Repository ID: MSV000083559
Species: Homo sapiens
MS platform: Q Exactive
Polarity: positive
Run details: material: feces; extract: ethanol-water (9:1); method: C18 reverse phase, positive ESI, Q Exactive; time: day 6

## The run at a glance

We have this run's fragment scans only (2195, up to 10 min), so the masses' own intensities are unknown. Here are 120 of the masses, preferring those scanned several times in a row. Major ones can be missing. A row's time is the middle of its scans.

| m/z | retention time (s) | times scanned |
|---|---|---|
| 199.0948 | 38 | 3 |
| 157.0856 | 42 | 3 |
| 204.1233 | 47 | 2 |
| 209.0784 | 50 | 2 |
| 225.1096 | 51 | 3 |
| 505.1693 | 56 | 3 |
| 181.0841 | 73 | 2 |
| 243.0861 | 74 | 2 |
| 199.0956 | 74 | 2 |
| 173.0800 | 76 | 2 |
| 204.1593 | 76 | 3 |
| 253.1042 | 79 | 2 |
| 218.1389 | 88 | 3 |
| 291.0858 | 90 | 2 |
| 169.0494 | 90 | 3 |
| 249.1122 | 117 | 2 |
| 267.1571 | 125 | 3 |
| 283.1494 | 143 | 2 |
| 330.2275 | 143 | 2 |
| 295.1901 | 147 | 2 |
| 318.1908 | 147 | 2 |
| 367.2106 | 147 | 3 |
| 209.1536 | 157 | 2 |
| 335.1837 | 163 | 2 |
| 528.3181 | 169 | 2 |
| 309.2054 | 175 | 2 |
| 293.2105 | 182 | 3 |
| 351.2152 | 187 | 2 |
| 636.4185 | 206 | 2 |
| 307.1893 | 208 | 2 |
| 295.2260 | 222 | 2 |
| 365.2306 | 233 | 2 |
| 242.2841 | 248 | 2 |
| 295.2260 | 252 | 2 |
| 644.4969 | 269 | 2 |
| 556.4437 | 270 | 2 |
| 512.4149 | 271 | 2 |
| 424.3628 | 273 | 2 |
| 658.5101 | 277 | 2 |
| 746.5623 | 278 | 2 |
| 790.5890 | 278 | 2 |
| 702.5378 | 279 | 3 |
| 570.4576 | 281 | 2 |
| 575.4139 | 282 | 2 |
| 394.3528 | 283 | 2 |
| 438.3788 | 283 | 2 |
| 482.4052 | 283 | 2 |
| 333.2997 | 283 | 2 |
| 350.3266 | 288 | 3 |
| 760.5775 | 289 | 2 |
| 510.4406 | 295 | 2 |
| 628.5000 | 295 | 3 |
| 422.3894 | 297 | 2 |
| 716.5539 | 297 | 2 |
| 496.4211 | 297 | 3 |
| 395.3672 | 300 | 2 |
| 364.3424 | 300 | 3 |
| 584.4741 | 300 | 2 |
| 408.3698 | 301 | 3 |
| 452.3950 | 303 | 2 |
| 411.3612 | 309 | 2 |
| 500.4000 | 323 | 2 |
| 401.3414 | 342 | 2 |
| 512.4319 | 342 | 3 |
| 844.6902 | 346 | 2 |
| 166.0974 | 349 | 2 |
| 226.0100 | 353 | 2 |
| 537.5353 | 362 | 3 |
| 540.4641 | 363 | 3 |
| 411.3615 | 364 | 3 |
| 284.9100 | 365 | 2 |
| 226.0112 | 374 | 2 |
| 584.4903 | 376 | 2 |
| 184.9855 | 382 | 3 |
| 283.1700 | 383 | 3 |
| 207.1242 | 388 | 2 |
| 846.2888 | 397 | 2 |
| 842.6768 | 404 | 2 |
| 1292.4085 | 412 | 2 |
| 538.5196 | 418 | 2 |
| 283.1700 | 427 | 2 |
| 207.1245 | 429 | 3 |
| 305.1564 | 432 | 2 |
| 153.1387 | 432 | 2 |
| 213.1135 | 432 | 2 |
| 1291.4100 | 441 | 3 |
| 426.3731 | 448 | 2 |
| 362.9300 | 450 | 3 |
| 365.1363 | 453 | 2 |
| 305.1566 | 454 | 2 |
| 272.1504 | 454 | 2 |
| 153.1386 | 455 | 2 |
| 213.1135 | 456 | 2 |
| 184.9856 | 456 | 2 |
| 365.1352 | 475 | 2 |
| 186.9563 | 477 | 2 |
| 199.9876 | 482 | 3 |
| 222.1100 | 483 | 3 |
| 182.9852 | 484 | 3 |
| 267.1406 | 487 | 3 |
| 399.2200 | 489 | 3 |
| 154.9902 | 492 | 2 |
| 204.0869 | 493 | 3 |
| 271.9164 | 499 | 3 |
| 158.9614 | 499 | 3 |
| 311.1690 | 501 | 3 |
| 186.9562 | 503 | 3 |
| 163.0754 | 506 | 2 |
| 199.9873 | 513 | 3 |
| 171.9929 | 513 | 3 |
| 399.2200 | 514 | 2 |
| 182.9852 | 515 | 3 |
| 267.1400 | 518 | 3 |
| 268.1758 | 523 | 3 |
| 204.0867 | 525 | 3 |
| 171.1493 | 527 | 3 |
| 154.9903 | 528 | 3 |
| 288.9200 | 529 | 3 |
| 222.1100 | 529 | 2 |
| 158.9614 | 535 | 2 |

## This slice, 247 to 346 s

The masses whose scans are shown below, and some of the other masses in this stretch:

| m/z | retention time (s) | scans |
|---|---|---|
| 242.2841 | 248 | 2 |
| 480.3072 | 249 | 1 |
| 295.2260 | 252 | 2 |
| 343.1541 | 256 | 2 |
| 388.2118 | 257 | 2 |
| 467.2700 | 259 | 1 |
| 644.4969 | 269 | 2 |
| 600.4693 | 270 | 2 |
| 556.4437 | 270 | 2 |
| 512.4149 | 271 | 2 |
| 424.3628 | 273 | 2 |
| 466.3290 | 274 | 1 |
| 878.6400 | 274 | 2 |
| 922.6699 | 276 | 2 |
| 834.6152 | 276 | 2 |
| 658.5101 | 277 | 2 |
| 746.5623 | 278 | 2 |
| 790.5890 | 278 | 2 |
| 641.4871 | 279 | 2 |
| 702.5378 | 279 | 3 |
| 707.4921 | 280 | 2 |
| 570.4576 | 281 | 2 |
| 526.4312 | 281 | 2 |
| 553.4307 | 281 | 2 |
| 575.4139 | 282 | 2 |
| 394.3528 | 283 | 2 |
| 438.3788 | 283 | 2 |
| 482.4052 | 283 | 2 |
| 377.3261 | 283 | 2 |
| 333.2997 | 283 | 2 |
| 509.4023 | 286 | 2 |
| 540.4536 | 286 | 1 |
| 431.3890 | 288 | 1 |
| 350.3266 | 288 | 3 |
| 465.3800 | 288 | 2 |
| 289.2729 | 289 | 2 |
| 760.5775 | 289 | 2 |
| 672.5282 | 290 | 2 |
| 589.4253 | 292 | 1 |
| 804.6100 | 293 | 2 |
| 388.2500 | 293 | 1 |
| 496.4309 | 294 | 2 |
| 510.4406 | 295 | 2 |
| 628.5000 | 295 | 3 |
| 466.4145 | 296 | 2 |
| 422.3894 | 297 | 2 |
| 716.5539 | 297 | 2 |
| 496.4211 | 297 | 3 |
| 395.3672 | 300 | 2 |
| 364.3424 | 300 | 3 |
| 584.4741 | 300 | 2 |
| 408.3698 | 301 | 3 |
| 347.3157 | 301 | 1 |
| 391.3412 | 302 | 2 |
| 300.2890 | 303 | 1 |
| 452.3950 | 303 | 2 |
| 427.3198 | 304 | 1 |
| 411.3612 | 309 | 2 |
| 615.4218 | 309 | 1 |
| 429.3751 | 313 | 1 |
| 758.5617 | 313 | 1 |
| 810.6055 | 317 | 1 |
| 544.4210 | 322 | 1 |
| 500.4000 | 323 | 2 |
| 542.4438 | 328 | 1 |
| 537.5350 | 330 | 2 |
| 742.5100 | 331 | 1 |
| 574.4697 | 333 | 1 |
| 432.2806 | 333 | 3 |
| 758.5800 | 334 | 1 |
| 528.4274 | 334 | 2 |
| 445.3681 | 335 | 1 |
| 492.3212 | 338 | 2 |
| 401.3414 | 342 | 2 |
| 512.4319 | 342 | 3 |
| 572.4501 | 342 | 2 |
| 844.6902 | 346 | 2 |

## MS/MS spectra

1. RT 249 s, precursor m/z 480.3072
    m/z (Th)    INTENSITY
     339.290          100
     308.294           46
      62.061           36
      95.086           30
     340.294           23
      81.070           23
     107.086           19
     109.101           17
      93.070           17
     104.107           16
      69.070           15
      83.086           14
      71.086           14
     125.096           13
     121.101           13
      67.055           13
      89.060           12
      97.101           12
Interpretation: The ion is C23H47NO7P+. Likely class: Glycerophospholipids.
Peak assignments:
m/z 62.061 C2H8NO+
m/z 67.055 C5H7+
m/z 69.070 C5H9+
m/z 71.086 C5H11+
m/z 81.070 C6H9+
m/z 83.086 C6H11+
m/z 89.060 C4H9O2+
m/z 93.070 C7H9+
m/z 95.086 C7H11+
m/z 97.101 C7H13+
m/z 104.107 C5H14NO+
m/z 107.086 C8H11+
m/z 109.101 C8H13+
m/z 121.101 C9H13+
m/z 125.096 C8H13O+
m/z 308.294 C20H38NO+ loss of C3H9O6P
m/z 339.290 C21H39O3+ loss of C2H8NO4P

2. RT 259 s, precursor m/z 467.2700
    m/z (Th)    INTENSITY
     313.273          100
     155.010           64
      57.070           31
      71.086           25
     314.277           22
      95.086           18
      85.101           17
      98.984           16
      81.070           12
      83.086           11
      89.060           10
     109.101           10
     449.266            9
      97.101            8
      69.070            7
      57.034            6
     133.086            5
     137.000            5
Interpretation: By mass alone: 109.101 C8H13+, 97.101 C7H13+, 95.086 C7H11+, 89.060 C4H9O2+, 85.101 C6H13+, 83.086 C6H11+, 81.070 C6H9+, 71.086 C5H11+, 69.070 C5H9+, 57.070 C4H9+, 57.034 C3H5O+. No formula scored well. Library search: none.

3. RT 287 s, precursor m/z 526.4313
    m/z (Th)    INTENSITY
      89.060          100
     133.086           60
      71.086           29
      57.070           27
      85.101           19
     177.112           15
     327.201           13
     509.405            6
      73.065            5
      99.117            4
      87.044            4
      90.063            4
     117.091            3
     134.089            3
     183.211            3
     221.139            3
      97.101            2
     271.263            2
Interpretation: Tentatively CCCCCCCCCCCCCOCCOCCOCCOCCOCCOCCOCCO or a related isomer (C27H56O8, [M+NH4]+). Likely class: Organooxygen compounds.
Peak assignments:
m/z 57.070 C4H9+
m/z 71.086 C5H11+
m/z 73.065 C4H9O+
m/z 85.101 C6H13+
m/z 327.201 C14H31O8+ loss of C13H29N
m/z 509.405 C27H57O8+ loss of NH3

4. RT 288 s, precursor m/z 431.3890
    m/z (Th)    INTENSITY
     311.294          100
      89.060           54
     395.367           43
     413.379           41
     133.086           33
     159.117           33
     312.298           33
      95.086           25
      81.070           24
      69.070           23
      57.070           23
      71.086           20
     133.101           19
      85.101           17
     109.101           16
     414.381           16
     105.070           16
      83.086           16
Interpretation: Ion C29H51O2+, likely [M+H]+ of C29H50O2; structure open. Likely class: Steroids and steroid derivatives.
Peak assignments:
m/z 57.070 C4H9+
m/z 69.070 C5H9+
m/z 71.086 C5H11+
m/z 81.070 C6H9+
m/z 83.086 C6H11+
m/z 85.101 C6H13+
m/z 95.086 C7H11+
m/z 105.070 C8H9+
m/z 109.101 C8H13+
m/z 133.101 C10H13+
m/z 159.117 C12H15+
m/z 311.294 C20H39O2+ loss of C9H12
m/z 395.367 C29H47+ loss of 2 H2O
m/z 413.379 C29H49O+ loss of H2O
Possible structures for C29H50O2 [M+H]+ (probability):
Ikshusterol, CCC(CCC(C)C1CCC2C3C(O)C=C4CC(O)CCC4(C)C3CCC12C)C(C)C, p=0.18
Stigmast-4-ene-3,6-diol, CCC(CCC(C)C1CCC2C3CC(O)C4=CC(O)CCC4(C)C3CCC12C)C(C)C, p=0.09
CCC(CCC(C)C1CCC2C3C=CC4(O)CC(O)CCC4(C)C3CCC12C)C(C)C, p=0.08
24-Ethylcholest-14-ene-3,16-diol, CCC(CCC(C)C1C(O)C=C2C3CCC4CC(O)CCC4(C)C3CCC21C)C(C)C, p=0.04
none of these, p=0.61

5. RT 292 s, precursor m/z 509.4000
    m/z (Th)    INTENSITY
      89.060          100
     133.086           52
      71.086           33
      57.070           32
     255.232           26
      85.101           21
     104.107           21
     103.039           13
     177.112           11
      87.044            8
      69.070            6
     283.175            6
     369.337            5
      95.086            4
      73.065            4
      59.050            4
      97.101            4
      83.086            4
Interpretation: Comes out with scan 3, and together they fit one molecule, C27H56O8, as [M+NH4]+ there and [M+H]+ here. From this scan alone: By mass alone: 104.107 C5H14NO+, 103.039 C4H7O3+, 89.060 C4H9O2+, 87.044 C4H7O2+, 85.101 C6H13+, 71.086 C5H11+, 69.070 C5H9+, 57.070 C4H9+. No formula scored well. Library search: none.

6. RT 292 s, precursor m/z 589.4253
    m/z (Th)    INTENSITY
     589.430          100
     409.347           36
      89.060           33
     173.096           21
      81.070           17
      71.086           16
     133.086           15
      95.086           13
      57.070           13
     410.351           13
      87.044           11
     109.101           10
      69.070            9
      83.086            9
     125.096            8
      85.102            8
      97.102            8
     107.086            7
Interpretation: By mass alone: 109.101 C8H13+, 107.086 C8H11+, 97.102 C7H13+, 95.086 C7H11+, 89.060 C4H9O2+, 87.044 C4H7O2+, 85.102 C6H13+, 83.086 C6H11+, 81.070 C6H9+, 71.086 C5H11+, 69.070 C5H9+, 57.070 C4H9+. No formula scored well. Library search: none.

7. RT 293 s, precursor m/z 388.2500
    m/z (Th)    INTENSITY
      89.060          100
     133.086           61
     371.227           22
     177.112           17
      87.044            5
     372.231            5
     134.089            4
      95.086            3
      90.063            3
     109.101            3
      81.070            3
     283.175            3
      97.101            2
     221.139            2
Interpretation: By mass alone: 89.060 C4H9O2+, 87.044 C4H7O2+. Ranked ion formulas (unconfirmed): C20H38NO4S+, score 0.44. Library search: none.

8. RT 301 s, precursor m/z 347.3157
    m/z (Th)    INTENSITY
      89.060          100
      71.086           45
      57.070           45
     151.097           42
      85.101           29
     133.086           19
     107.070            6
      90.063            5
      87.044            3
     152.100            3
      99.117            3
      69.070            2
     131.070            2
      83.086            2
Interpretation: [M+H]+ of C20H42O4; probably 2-[2-(2-tetradecoxyethoxy)ethoxy]ethanol, CCCCCCCCCCCCCCOCCOCCOCCO or a near isomer. Likely class: Organooxygen compounds.
Peak assignments:
m/z 57.070 C4H9+
m/z 71.086 C5H11+
m/z 85.101 C6H13+
m/z 107.070 C4H11O3+
m/z 151.097 C6H15O4+ loss of C14H28

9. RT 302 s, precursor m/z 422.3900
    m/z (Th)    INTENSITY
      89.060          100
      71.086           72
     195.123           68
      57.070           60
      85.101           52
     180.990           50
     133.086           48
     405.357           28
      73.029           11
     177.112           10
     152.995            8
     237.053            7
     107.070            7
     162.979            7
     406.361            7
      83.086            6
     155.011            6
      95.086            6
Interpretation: By mass alone: 107.070 C4H11O3+, 95.086 C7H11+, 89.060 C4H9O2+, 85.101 C6H13+, 83.086 C6H11+, 73.029 C3H5O2+, 71.086 C5H11+, 57.070 C4H9+. No formula scored well. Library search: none.

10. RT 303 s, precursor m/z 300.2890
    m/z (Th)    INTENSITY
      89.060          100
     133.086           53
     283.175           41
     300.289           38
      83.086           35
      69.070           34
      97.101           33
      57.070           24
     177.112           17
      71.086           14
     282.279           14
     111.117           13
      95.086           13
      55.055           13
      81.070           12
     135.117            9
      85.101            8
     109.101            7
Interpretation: The ion is C18H38NO2+.
Peak assignments:
m/z 55.055 C4H7+
m/z 57.070 C4H9+
m/z 69.070 C5H9+
m/z 71.086 C5H11+
m/z 81.070 C6H9+
m/z 83.086 C6H11+
m/z 85.101 C6H13+
m/z 95.086 C7H11+
m/z 97.101 C7H13+
m/z 109.101 C8H13+
m/z 111.117 C8H15+ loss of C10H23NO2
m/z 135.117 C10H15+
m/z 282.279 C18H36NO+ loss of H2O
m/z 300.289 precursor
Possible structures (probability):
3-dehydro-sphinganine, CCCCCCCCCCCCCCCC(=O)C(N)CO as [M+H]+, p=0.06
N,N-bis(hydroxymethyl)hexadecan-1-amine oxide, CCCCCCCCCCCCCCCC[N+]([O-])(CO)CO as [M+H-H2O]+, p=0.04
none of these, p=0.90

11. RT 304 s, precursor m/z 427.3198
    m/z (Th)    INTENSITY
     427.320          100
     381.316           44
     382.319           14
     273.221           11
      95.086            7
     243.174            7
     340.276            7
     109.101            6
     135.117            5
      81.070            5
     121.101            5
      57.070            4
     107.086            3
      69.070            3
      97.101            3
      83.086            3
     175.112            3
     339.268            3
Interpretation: Ion C28H43O3+, likely [M+H]+ of C28H42O3; structure open.
Peak assignments:
m/z 57.070 C4H9+
m/z 69.070 C5H9+
m/z 81.070 C6H9+
m/z 83.086 C6H11+
m/z 95.086 C7H11+
m/z 97.101 C7H13+
m/z 107.086 C8H11+
m/z 109.101 C8H13+
m/z 121.101 C9H13+
m/z 135.117 C10H15+
m/z 175.112 C12H15O+
m/z 243.174 C17H23O+ loss of C11H20O2
m/z 273.221 C19H29O+ loss of C9H14O2
m/z 339.268 C24H35O+ loss of C4H8O2
m/z 340.276 C24H36O+•
m/z 381.316 C27H41O+ loss of CH2O2
m/z 427.320 precursor
Possible structures for C28H42O3 [M+H]+ (probability):
CC1(C)CCCC2(C)C1CCC1(C)C3CCC4(C)CCC(C(=O)O)CC4C3=CC(=O)C12, p=0.31
none of these, p=0.69

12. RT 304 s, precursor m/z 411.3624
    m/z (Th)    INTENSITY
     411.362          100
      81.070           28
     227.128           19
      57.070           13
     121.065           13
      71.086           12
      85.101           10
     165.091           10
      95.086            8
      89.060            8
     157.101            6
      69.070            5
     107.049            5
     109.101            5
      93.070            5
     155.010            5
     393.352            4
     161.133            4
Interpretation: Ion formula probably C29H47O+.
Peak assignments:
m/z 57.070 C4H9+
m/z 69.070 C5H9+
m/z 71.086 C5H11+
m/z 81.070 C6H9+
m/z 85.101 C6H13+
m/z 93.070 C7H9+
m/z 95.086 C7H11+
m/z 107.049 C7H7O+
m/z 109.101 C8H13+
m/z 121.065 C8H9O+
m/z 157.101 C12H13+
m/z 161.133 C12H17+
m/z 393.352 C29H45+ loss of H2O
m/z 411.362 precursor
Possible structures for C29H46O [M+H]+ (probability):
Stigmasta-3,5-dien-7-one, CCC(CCC(C)C1CCC2C3C(=O)C=C4C=CCCC4(C)C3CCC12C)C(C)C, p=0.34
CCC(CCC(C)C1CCC2C3=CC=C4CC(O)C=CC4(C)C3CCC21C)C(C)C, p=0.04
none of these, p=0.62

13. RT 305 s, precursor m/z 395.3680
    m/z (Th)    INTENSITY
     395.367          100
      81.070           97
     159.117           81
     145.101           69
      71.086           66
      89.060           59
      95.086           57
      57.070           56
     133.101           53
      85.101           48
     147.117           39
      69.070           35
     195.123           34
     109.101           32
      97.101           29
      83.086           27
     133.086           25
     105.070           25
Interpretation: Ion C29H47+, likely [M+H-2H2O]+ of C29H50O2; structure open.
Peak assignments:
m/z 57.070 C4H9+
m/z 69.070 C5H9+
m/z 71.086 C5H11+
m/z 81.070 C6H9+
m/z 83.086 C6H11+
m/z 85.101 C6H13+
m/z 95.086 C7H11+
m/z 97.101 C7H13+
m/z 105.070 C8H9+
m/z 109.101 C8H13+
m/z 133.101 C10H13+
m/z 145.101 C11H13+
m/z 147.117 C11H15+
m/z 159.117 C12H15+
m/z 395.367 precursor

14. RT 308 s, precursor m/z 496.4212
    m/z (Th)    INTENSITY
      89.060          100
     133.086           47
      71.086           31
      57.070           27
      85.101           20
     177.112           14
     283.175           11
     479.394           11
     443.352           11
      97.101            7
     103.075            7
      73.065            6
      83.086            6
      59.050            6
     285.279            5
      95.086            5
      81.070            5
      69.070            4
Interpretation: Tentatively 3,6,9,12,15,18-Hexaoxadotriacontan-1-ol, CCCCCCCCCCCCCCOCCOCCOCCOCCOCCOCCO or a related isomer (C26H54O7, [M+NH4]+).
Peak assignments:
m/z 57.070 C4H9+
m/z 59.050 C3H7O+
m/z 69.070 C5H9+
m/z 71.086 C5H11+
m/z 73.065 C4H9O+
m/z 81.070 C6H9+
m/z 83.086 C6H11+
m/z 85.101 C6H13+
m/z 95.086 C7H11+
m/z 97.101 C7H13+
m/z 103.075 C5H11O2+
m/z 283.175 C12H27O7+
m/z 479.394 C26H55O7+ loss of NH3

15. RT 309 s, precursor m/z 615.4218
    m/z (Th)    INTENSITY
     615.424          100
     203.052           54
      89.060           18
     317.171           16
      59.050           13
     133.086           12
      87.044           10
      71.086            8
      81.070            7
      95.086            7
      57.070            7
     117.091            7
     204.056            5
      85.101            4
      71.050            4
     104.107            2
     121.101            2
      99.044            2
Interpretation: Ion C35H60NaO7+, likely [M+Na]+ of C35H60O7; structure open. Likely class: Steroids and steroid derivatives.
Peak assignments:
m/z 57.070 C4H9+
m/z 59.050 C3H7O+
m/z 71.050 C4H7O+
m/z 71.086 C5H11+
m/z 81.070 C6H9+
m/z 85.101 C6H13+
m/z 87.044 C4H7O2+
m/z 95.086 C7H11+
m/z 99.044 C5H7O2+
m/z 117.091 C6H13O2+
m/z 121.101 C9H13+
m/z 203.052 C6H12NaO6+
m/z 317.171 C17H26NaO4+
m/z 615.424 precursor

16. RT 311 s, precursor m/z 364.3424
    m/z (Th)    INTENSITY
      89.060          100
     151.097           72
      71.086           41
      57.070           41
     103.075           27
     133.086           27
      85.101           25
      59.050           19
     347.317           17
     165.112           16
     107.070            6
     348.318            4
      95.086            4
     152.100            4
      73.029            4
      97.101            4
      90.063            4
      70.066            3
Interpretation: Elutes with scan 8, and the two masses fit one molecule, C20H42O4, as [M+H]+ there and [M+NH4]+ here. The ion is then C20H46NO4+.
Peak assignments:
m/z 57.070 C4H9+
m/z 59.050 C3H7O+
m/z 71.086 C5H11+
m/z 85.101 C6H13+
m/z 95.086 C7H11+
m/z 103.075 C5H11O2+
m/z 107.070 C4H11O3+
m/z 151.097 C6H15O4+
m/z 165.112 C7H17O4+ loss of C13H29N
m/z 347.317 C20H43O4+ loss of NH3
Possible structures for C20H42O4 [M+NH4]+ (probability):
2-[2-(2-tetradecoxyethoxy)ethoxy]ethanol, CCCCCCCCCCCCCCOCCOCCOCCO, p=0.44
none of these, p=0.56

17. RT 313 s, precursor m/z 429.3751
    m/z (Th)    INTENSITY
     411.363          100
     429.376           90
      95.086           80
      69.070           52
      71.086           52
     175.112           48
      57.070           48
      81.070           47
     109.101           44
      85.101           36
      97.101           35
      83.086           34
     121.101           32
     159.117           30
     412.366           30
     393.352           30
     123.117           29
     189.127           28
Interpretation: Ion C29H49O2+, likely [M+H]+ of C29H48O2; structure open. Likely class: Steroids and steroid derivatives.
Peak assignments:
m/z 57.070 C4H9+
m/z 69.070 C5H9+
m/z 71.086 C5H11+
m/z 81.070 C6H9+
m/z 83.086 C6H11+
m/z 85.101 C6H13+
m/z 95.086 C7H11+
m/z 97.101 C7H13+
m/z 109.101 C8H13+
m/z 121.101 C9H13+
m/z 123.117 C9H15+
m/z 159.117 C12H15+
m/z 175.112 C12H15O+
m/z 189.127 C13H17O+
m/z 393.352 C29H45+ loss of 2 H2O
m/z 411.363 C29H47O+ loss of H2O
m/z 429.376 precursor
Possible structures for C29H48O2 [M+H]+ (probability):
Stigmastane-3,6-dione, CCC(CCC(C)C1CCC2C3CC(=O)C4CC(=O)CCC4(C)C3CCC12C)C(C)C, p=0.10
CCC(CCC(C)C1CCC2C3C(=O)C=C4CC(O)CCC4(C)C3CCC12C)C(C)C, p=0.08
none of these, p=0.82

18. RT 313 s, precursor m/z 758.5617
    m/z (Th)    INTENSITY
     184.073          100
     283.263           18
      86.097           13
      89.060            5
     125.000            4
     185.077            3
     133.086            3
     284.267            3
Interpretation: Lipid PC 34:2 (C42H80NO8P, [M+H]+); chains and positions are not fixed.
Peak assignments:
m/z 86.097 C5H12N+
m/z 184.073 C5H15NO4P+
m/z 283.263 C18H35O2+

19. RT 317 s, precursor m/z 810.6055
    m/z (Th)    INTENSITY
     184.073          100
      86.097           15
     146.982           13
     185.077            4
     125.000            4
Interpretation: Ion C46H85NO8P+, likely [M+H]+ of C46H84NO8P; structure open. Likely class: Glycerophospholipids.
Peak assignments:
m/z 86.097 C5H12N+
m/z 184.073 C5H15NO4P+

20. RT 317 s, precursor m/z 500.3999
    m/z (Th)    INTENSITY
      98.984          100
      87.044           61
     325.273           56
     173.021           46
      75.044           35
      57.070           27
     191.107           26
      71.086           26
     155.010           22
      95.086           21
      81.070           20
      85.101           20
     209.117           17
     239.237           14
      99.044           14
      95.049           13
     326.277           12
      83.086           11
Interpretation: By mass alone: 95.086 C7H11+, 87.044 C4H7O2+, 85.101 C6H13+, 83.086 C6H11+, 81.070 C6H9+, 75.044 C3H7O2+, 71.086 C5H11+, 57.070 C4H9+. No formula scored well. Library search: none.

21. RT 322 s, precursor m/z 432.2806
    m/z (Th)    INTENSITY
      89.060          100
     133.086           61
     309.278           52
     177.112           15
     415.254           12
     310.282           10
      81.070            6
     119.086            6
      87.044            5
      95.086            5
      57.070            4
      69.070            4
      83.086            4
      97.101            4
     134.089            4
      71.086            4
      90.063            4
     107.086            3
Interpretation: [M+NH4]+ of C18H38O10, probably Nonaethylene glycol, OCCOCCOCCOCCOCCOCCOCCOCCOCCO.
Peak assignments:
m/z 57.070 C4H9+
m/z 69.070 C5H9+
m/z 81.070 C6H9+
m/z 87.044 C4H7O2+
m/z 89.060 C4H9O2+ (piece *CCOCCO)
m/z 95.086 C7H11+
m/z 119.086 C9H11+
m/z 133.086 C6H13O3+ (piece *CCOCCOCCO)
m/z 177.112 C8H17O4+ (piece *CCOCCOCCOCCO)
m/z 415.254 C18H39O10+ loss of NH3
Possible structures for C18H38O10 [M+NH4]+ (probability):
Nonaethylene glycol, OCCOCCOCCOCCOCCOCCOCCOCCOCCO, p=0.82
none of these, p=0.18

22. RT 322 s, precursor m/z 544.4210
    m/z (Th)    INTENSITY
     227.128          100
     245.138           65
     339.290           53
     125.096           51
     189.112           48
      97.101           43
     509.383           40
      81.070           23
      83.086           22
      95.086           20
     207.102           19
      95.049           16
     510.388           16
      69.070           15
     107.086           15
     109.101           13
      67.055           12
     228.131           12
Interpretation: Ion formula probably C30H58NO7+.
Peak assignments:
m/z 67.055 C5H7+
m/z 69.070 C5H9+
m/z 81.070 C6H9+
m/z 83.086 C6H11+
m/z 95.049 C6H7O+
m/z 95.086 C7H11+
m/z 97.101 C7H13+
m/z 107.086 C8H11+
m/z 109.101 C8H13+
m/z 125.096 C8H13O+
m/z 189.112 C9H17O4+
m/z 207.102 C12H15O3+
m/z 227.128 C12H19O4+
m/z 245.138 C12H21O5+
m/z 339.290 C21H39O3+
m/z 509.383 C30H53O6+ loss of H2O + NH3

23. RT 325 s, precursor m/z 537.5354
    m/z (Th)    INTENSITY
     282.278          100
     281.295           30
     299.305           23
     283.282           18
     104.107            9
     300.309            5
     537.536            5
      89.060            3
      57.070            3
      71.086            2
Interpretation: Tentatively N-[2-(hexadecanoylamino)ethyl]hexadecanamide, CCCCCCCCCCCCCCCC(=O)NCCNC(=O)CCCCCCCCCCCCCCC or a related isomer (C34H68N2O2, [M+H]+). Likely class: Fatty Acyls.
Peak assignments:
m/z 104.107 C5H14NO+
m/z 281.295 C18H37N2+
m/z 282.278 C18H36NO+
m/z 299.305 C18H39N2O+
m/z 537.536 precursor

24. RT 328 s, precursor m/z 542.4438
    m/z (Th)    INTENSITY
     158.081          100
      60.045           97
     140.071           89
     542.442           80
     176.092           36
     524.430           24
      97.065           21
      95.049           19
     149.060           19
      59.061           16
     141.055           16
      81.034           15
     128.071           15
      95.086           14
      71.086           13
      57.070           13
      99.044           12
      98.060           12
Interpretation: Ion formula probably C31H60NO6+. This spectrum alone may not be enough to confirm it.
Peak assignments:
m/z 57.070 C4H9+
m/z 71.086 C5H11+
m/z 81.034 C5H5O+
m/z 95.049 C6H7O+
m/z 95.086 C7H11+
m/z 97.065 C6H9O+
m/z 99.044 C5H7O2+
m/z 141.055 C7H9O3+
m/z 149.060 C9H9O2+
m/z 158.081 C7H12NO3+
m/z 176.092 C7H14NO4+
m/z 524.430 C31H58NO5+ loss of H2O
m/z 542.442 precursor

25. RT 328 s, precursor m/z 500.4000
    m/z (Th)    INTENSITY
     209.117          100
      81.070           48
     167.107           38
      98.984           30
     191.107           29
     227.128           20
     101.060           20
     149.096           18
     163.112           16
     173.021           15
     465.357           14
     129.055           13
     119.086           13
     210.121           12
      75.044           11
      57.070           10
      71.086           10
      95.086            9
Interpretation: By mass alone: 119.086 C9H11+, 95.086 C7H11+, 81.070 C6H9+, 75.044 C3H7O2+, 71.086 C5H11+, 57.070 C4H9+. No formula scored well. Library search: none.

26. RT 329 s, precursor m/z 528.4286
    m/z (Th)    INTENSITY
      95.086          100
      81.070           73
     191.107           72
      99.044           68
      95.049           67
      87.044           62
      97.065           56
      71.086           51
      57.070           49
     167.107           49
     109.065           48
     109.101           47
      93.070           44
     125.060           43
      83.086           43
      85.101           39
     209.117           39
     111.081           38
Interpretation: Ion formula probably C30H58NO6+.
Peak assignments:
m/z 57.070 C4H9+
m/z 71.086 C5H11+
m/z 81.070 C6H9+
m/z 83.086 C6H11+
m/z 85.101 C6H13+
m/z 87.044 C4H7O2+
m/z 93.070 C7H9+
m/z 95.049 C6H7O+
m/z 95.086 C7H11+
m/z 97.065 C6H9O+
m/z 99.044 C5H7O2+
m/z 109.065 C7H9O+
m/z 109.101 C8H13+
m/z 111.081 C7H11O+
m/z 125.060 C7H9O2+
m/z 167.107 C10H15O2+
m/z 191.107 C12H15O2+
m/z 209.117 C12H17O3+

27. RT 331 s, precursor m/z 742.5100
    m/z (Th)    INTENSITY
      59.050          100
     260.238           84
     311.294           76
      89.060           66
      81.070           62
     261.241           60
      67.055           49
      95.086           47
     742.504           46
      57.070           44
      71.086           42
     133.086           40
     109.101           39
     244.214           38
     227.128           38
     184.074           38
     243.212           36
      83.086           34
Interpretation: By mass alone: 109.101 C8H13+, 95.086 C7H11+, 89.060 C4H9O2+, 83.086 C6H11+, 81.070 C6H9+, 71.086 C5H11+, 67.055 C5H7+, 59.050 C3H7O+, 57.070 C4H9+. Ranked ion formulas (unconfirmed): C40H72NO11+, score 0.26. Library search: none.

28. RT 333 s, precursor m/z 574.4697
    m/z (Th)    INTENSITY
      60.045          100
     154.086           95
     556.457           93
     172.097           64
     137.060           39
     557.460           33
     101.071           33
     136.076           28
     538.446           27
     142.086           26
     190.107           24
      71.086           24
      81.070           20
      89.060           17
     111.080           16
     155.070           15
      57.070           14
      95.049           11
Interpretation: Formula C32H63NO7 ([M+H]+), rings plus double bonds: 2. No structure assigned.
Peak assignments:
m/z 57.070 C4H9+
m/z 60.045 C2H6NO+
m/z 71.086 C5H11+
m/z 81.070 C6H9+
m/z 95.049 C6H7O+
m/z 111.080 C7H11O+
m/z 136.076 C8H10NO+
m/z 137.060 C8H9O2+
m/z 142.086 C7H12NO2+
m/z 154.086 C8H12NO2+
m/z 155.070 C8H11O3+
m/z 172.097 C8H14NO3+
m/z 190.107 C8H16NO4+
m/z 538.446 C32H60NO5+ loss of 2 H2O
m/z 556.457 C32H62NO6+ loss of H2O

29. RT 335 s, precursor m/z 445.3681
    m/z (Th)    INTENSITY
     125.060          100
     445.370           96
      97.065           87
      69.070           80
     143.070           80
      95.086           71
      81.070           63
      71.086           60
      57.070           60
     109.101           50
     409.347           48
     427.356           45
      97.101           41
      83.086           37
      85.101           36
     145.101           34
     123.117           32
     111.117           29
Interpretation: Ion formula probably C29H49O3+.
Peak assignments:
m/z 57.070 C4H9+
m/z 69.070 C5H9+
m/z 71.086 C5H11+
m/z 81.070 C6H9+
m/z 83.086 C6H11+
m/z 85.101 C6H13+
m/z 95.086 C7H11+
m/z 97.065 C6H9O+
m/z 97.101 C7H13+
m/z 109.101 C8H13+
m/z 111.117 C8H15+
m/z 123.117 C9H15+
m/z 125.060 C7H9O2+
m/z 143.070 C7H11O3+
m/z 145.101 C11H13+
m/z 409.347 C29H45O+ loss of 2 H2O
m/z 427.356 C29H47O2+ loss of H2O
m/z 445.370 precursor

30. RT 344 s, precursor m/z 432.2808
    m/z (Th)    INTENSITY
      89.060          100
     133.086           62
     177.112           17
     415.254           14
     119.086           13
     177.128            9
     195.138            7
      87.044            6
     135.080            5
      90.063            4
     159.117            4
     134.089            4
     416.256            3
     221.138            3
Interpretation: [M+NH4]+ of C18H38O10, probably Nonaethylene glycol, OCCOCCOCCOCCOCCOCCOCCOCCOCCO. Likely class: Organooxygen compounds.
Peak assignments:
m/z 87.044 C4H7O2+
m/z 89.060 C4H9O2+ (piece *CCOCCO)
m/z 119.086 C9H11+
m/z 133.086 C6H13O3+ (piece *CCOCCOCCO)
m/z 135.080 C9H11O+
m/z 177.112 C8H17O4+ (piece *CCOCCOCCOCCO)
m/z 177.128 C12H17O+
m/z 195.138 C12H19O2+
m/z 415.254 C18H39O10+ loss of NH3
Possible structures for C18H38O10 [M+NH4]+ (probability):
Nonaethylene glycol, OCCOCCOCCOCCOCCOCCOCCOCCOCCO, p=0.86
none of these, p=0.14

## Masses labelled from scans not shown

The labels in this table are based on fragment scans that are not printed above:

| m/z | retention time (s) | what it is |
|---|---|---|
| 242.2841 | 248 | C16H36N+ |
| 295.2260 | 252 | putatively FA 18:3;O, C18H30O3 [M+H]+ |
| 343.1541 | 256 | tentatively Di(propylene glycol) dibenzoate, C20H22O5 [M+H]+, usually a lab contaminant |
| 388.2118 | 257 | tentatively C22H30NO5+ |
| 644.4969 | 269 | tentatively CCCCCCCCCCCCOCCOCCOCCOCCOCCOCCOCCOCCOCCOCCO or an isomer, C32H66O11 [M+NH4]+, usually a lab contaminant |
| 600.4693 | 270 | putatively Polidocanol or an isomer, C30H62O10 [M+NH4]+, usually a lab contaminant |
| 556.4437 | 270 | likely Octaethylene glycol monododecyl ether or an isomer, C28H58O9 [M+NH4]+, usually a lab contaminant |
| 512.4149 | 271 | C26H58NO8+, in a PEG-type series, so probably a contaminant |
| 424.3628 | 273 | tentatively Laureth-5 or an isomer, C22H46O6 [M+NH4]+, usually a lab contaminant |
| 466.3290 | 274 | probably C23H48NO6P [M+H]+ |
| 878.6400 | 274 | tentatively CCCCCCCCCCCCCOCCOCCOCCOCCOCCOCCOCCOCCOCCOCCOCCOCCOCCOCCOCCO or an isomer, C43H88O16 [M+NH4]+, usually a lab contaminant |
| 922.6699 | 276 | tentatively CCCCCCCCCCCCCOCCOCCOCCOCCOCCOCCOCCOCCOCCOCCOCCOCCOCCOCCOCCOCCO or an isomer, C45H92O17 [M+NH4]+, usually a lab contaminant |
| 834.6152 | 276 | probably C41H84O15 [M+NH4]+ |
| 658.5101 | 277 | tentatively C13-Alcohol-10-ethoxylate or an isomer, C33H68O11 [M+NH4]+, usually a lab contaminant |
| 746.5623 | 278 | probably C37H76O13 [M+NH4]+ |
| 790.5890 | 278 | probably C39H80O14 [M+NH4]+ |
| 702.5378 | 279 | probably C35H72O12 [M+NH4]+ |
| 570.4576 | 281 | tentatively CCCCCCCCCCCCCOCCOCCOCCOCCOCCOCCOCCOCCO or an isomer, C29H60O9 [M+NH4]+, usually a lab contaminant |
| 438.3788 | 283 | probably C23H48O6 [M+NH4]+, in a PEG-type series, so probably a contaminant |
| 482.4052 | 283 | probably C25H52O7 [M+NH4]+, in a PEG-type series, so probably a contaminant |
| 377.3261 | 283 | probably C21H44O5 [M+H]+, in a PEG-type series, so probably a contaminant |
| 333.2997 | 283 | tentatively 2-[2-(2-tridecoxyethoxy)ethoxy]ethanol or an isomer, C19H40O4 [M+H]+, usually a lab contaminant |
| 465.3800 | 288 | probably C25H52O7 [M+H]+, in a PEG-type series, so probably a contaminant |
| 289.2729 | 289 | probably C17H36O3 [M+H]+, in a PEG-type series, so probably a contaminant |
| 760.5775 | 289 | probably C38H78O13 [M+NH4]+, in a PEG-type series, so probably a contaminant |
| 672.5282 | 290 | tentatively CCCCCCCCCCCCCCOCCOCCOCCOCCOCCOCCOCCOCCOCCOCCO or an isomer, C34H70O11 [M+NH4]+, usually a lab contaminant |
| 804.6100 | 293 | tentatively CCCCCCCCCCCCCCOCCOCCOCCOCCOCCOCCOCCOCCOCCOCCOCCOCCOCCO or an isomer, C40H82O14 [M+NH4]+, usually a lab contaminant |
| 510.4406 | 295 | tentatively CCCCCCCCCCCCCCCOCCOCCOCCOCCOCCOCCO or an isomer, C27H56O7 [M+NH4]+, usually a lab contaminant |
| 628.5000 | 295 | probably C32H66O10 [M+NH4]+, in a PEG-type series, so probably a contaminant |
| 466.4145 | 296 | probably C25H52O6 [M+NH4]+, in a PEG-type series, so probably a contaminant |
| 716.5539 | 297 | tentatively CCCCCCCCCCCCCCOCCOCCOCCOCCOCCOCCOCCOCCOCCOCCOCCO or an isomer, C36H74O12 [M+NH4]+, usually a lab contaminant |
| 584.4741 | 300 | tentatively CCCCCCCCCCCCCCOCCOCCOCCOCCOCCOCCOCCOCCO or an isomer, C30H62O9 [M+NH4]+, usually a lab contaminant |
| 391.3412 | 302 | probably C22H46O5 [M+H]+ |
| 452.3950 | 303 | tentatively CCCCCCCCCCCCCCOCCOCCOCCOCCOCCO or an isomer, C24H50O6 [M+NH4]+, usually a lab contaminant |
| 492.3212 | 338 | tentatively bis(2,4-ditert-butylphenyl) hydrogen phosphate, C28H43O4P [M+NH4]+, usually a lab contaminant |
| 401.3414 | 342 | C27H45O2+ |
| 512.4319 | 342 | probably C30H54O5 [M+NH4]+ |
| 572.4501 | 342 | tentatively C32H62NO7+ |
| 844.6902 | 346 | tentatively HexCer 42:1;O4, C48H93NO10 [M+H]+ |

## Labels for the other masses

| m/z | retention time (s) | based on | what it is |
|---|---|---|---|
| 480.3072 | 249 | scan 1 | C23H47NO7P+ |
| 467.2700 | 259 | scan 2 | not assigned |
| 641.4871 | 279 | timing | probably [M+H]+ of the molecule that gives 658.5101 (tentatively C13-Alcohol-10-ethoxylate or an isomer), usually a lab contaminant |
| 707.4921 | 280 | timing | probably [M+Na]+ of the molecule that gives 702.5378 (C35H72O12) |
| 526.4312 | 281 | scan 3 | tentatively CCCCCCCCCCCCCOCCOCCOCCOCCOCCOCCOCCO or an isomer, C27H56O8 [M+NH4]+, usually a lab contaminant |
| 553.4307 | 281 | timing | probably [M+H]+ of the molecule that gives 570.4576 (tentatively CCCCCCCCCCCCCOCCOCCOCCOCCOCCOCCOCCOCCO or an isomer), usually a lab contaminant |
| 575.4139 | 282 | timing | probably [M+Na]+ of the molecule that gives 570.4576 (tentatively CCCCCCCCCCCCCOCCOCCOCCOCCOCCOCCOCCOCCO or an isomer), usually a lab contaminant |
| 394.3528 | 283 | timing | probably [M+NH4]+ of the molecule that gives 377.3261 (C21H44O5), in a PEG-type series, so probably a contaminant |
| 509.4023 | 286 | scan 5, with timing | probably [M+H]+ of the molecule that gives 526.4312 (tentatively CCCCCCCCCCCCCOCCOCCOCCOCCOCCOCCOCCO or an isomer), usually a lab contaminant |
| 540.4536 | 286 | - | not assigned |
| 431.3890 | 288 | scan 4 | probably C29H50O2 [M+H]+ |
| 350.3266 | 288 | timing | probably [M+NH4]+ of the molecule that gives 333.2997 (tentatively 2-[2-(2-tridecoxyethoxy)ethoxy]ethanol or an isomer), usually a lab contaminant |
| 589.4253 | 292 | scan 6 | not assigned |
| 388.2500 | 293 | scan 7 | not assigned |
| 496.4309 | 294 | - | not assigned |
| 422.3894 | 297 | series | likely an ethoxylated polymer, one of a series 44.026 Da apart in neutral mass |
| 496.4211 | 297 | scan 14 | tentatively 3,6,9,12,15,18-Hexaoxadotriacontan-1-ol or an isomer, C26H54O7 [M+NH4]+, usually a lab contaminant |
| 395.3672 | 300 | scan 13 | probably C29H50O2 [M+H-2H2O]+ |
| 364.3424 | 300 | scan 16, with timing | probably [M+NH4]+ of the molecule that gives 347.3157 (likely 2-[2-(2-tetradecoxyethoxy)ethoxy]ethanol or an isomer), usually a lab contaminant |
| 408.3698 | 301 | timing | probably [M+NH4]+ of the molecule that gives 391.3412 (C22H46O5) |
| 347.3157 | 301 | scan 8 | likely 2-[2-(2-tetradecoxyethoxy)ethoxy]ethanol or an isomer, C20H42O4 [M+H]+, usually a lab contaminant |
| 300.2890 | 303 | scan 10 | C18H38NO2+ |
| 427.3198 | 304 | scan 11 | probably C28H42O3 [M+H]+ |
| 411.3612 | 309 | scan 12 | tentatively C29H47O+ |
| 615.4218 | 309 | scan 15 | probably C35H60O7 [M+Na]+ |
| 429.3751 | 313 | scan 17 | probably C29H48O2 [M+H]+ |
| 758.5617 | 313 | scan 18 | PC 34:2, C42H80NO8P [M+H]+ |
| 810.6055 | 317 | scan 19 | probably C46H84NO8P [M+H]+ |
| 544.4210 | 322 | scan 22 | tentatively C30H58NO7+ |
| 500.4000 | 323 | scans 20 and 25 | not assigned |
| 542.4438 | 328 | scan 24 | tentatively C31H60NO6+ |
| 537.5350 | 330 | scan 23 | tentatively N-[2-(hexadecanoylamino)ethyl]hexadecanamide or an isomer, C34H68N2O2 [M+H]+, usually a lab contaminant |
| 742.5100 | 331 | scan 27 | not assigned |
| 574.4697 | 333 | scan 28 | probably C32H63NO7 [M+H]+ |
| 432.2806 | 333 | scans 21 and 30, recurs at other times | likely Nonaethylene glycol, C18H38O10 [M+NH4]+, usually a lab contaminant (perhaps background, or a peak's tail) |
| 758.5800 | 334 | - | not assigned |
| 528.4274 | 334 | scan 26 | tentatively C30H58NO6+ |
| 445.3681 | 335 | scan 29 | tentatively C29H49O3+ |

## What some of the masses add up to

- At 277 s, 2 masses probably come from one molecule, tentatively C13-Alcohol-10-ethoxylate or an isomer (C33H68O11), usually a lab contaminant: 658.5101 [M+NH4]+ and 641.4871 [M+H]+.
- At 279 s, 2 masses probably come from one molecule, C35H72O12: 702.5378 [M+NH4]+ and 707.4921 [M+Na]+.
- At 281 s, 3 masses probably come from one molecule, tentatively CCCCCCCCCCCCCOCCOCCOCCOCCOCCOCCOCCOCCO or an isomer (C29H60O9), usually a lab contaminant: 570.4576 [M+NH4]+, 553.4307 [M+H]+ and 575.4139 [M+Na]+.
- At 281 s, 2 masses probably come from one molecule, tentatively CCCCCCCCCCCCCOCCOCCOCCOCCOCCOCCOCCO or an isomer (C27H56O8), usually a lab contaminant: 526.4312 [M+NH4]+ and 509.4023 [M+H]+.
- At 283 s, 2 masses probably come from one molecule, C21H44O5, in a PEG-type series, so probably a contaminant: 377.3261 [M+H]+ and 394.3528 [M+NH4]+.
- At 283 s, 2 masses probably come from one molecule, tentatively 2-[2-(2-tridecoxyethoxy)ethoxy]ethanol or an isomer (C19H40O4), usually a lab contaminant: 333.2997 [M+H]+ and 350.3266 [M+NH4]+.
- At 301 s, 2 masses probably come from one molecule, likely 2-[2-(2-tetradecoxyethoxy)ethoxy]ethanol or an isomer (C20H42O4), usually a lab contaminant: 347.3157 [M+H]+ and 364.3424 [M+NH4]+.
- At 302 s, 2 masses probably come from one molecule, C22H46O5: 391.3412 [M+H]+ and 408.3698 [M+NH4]+.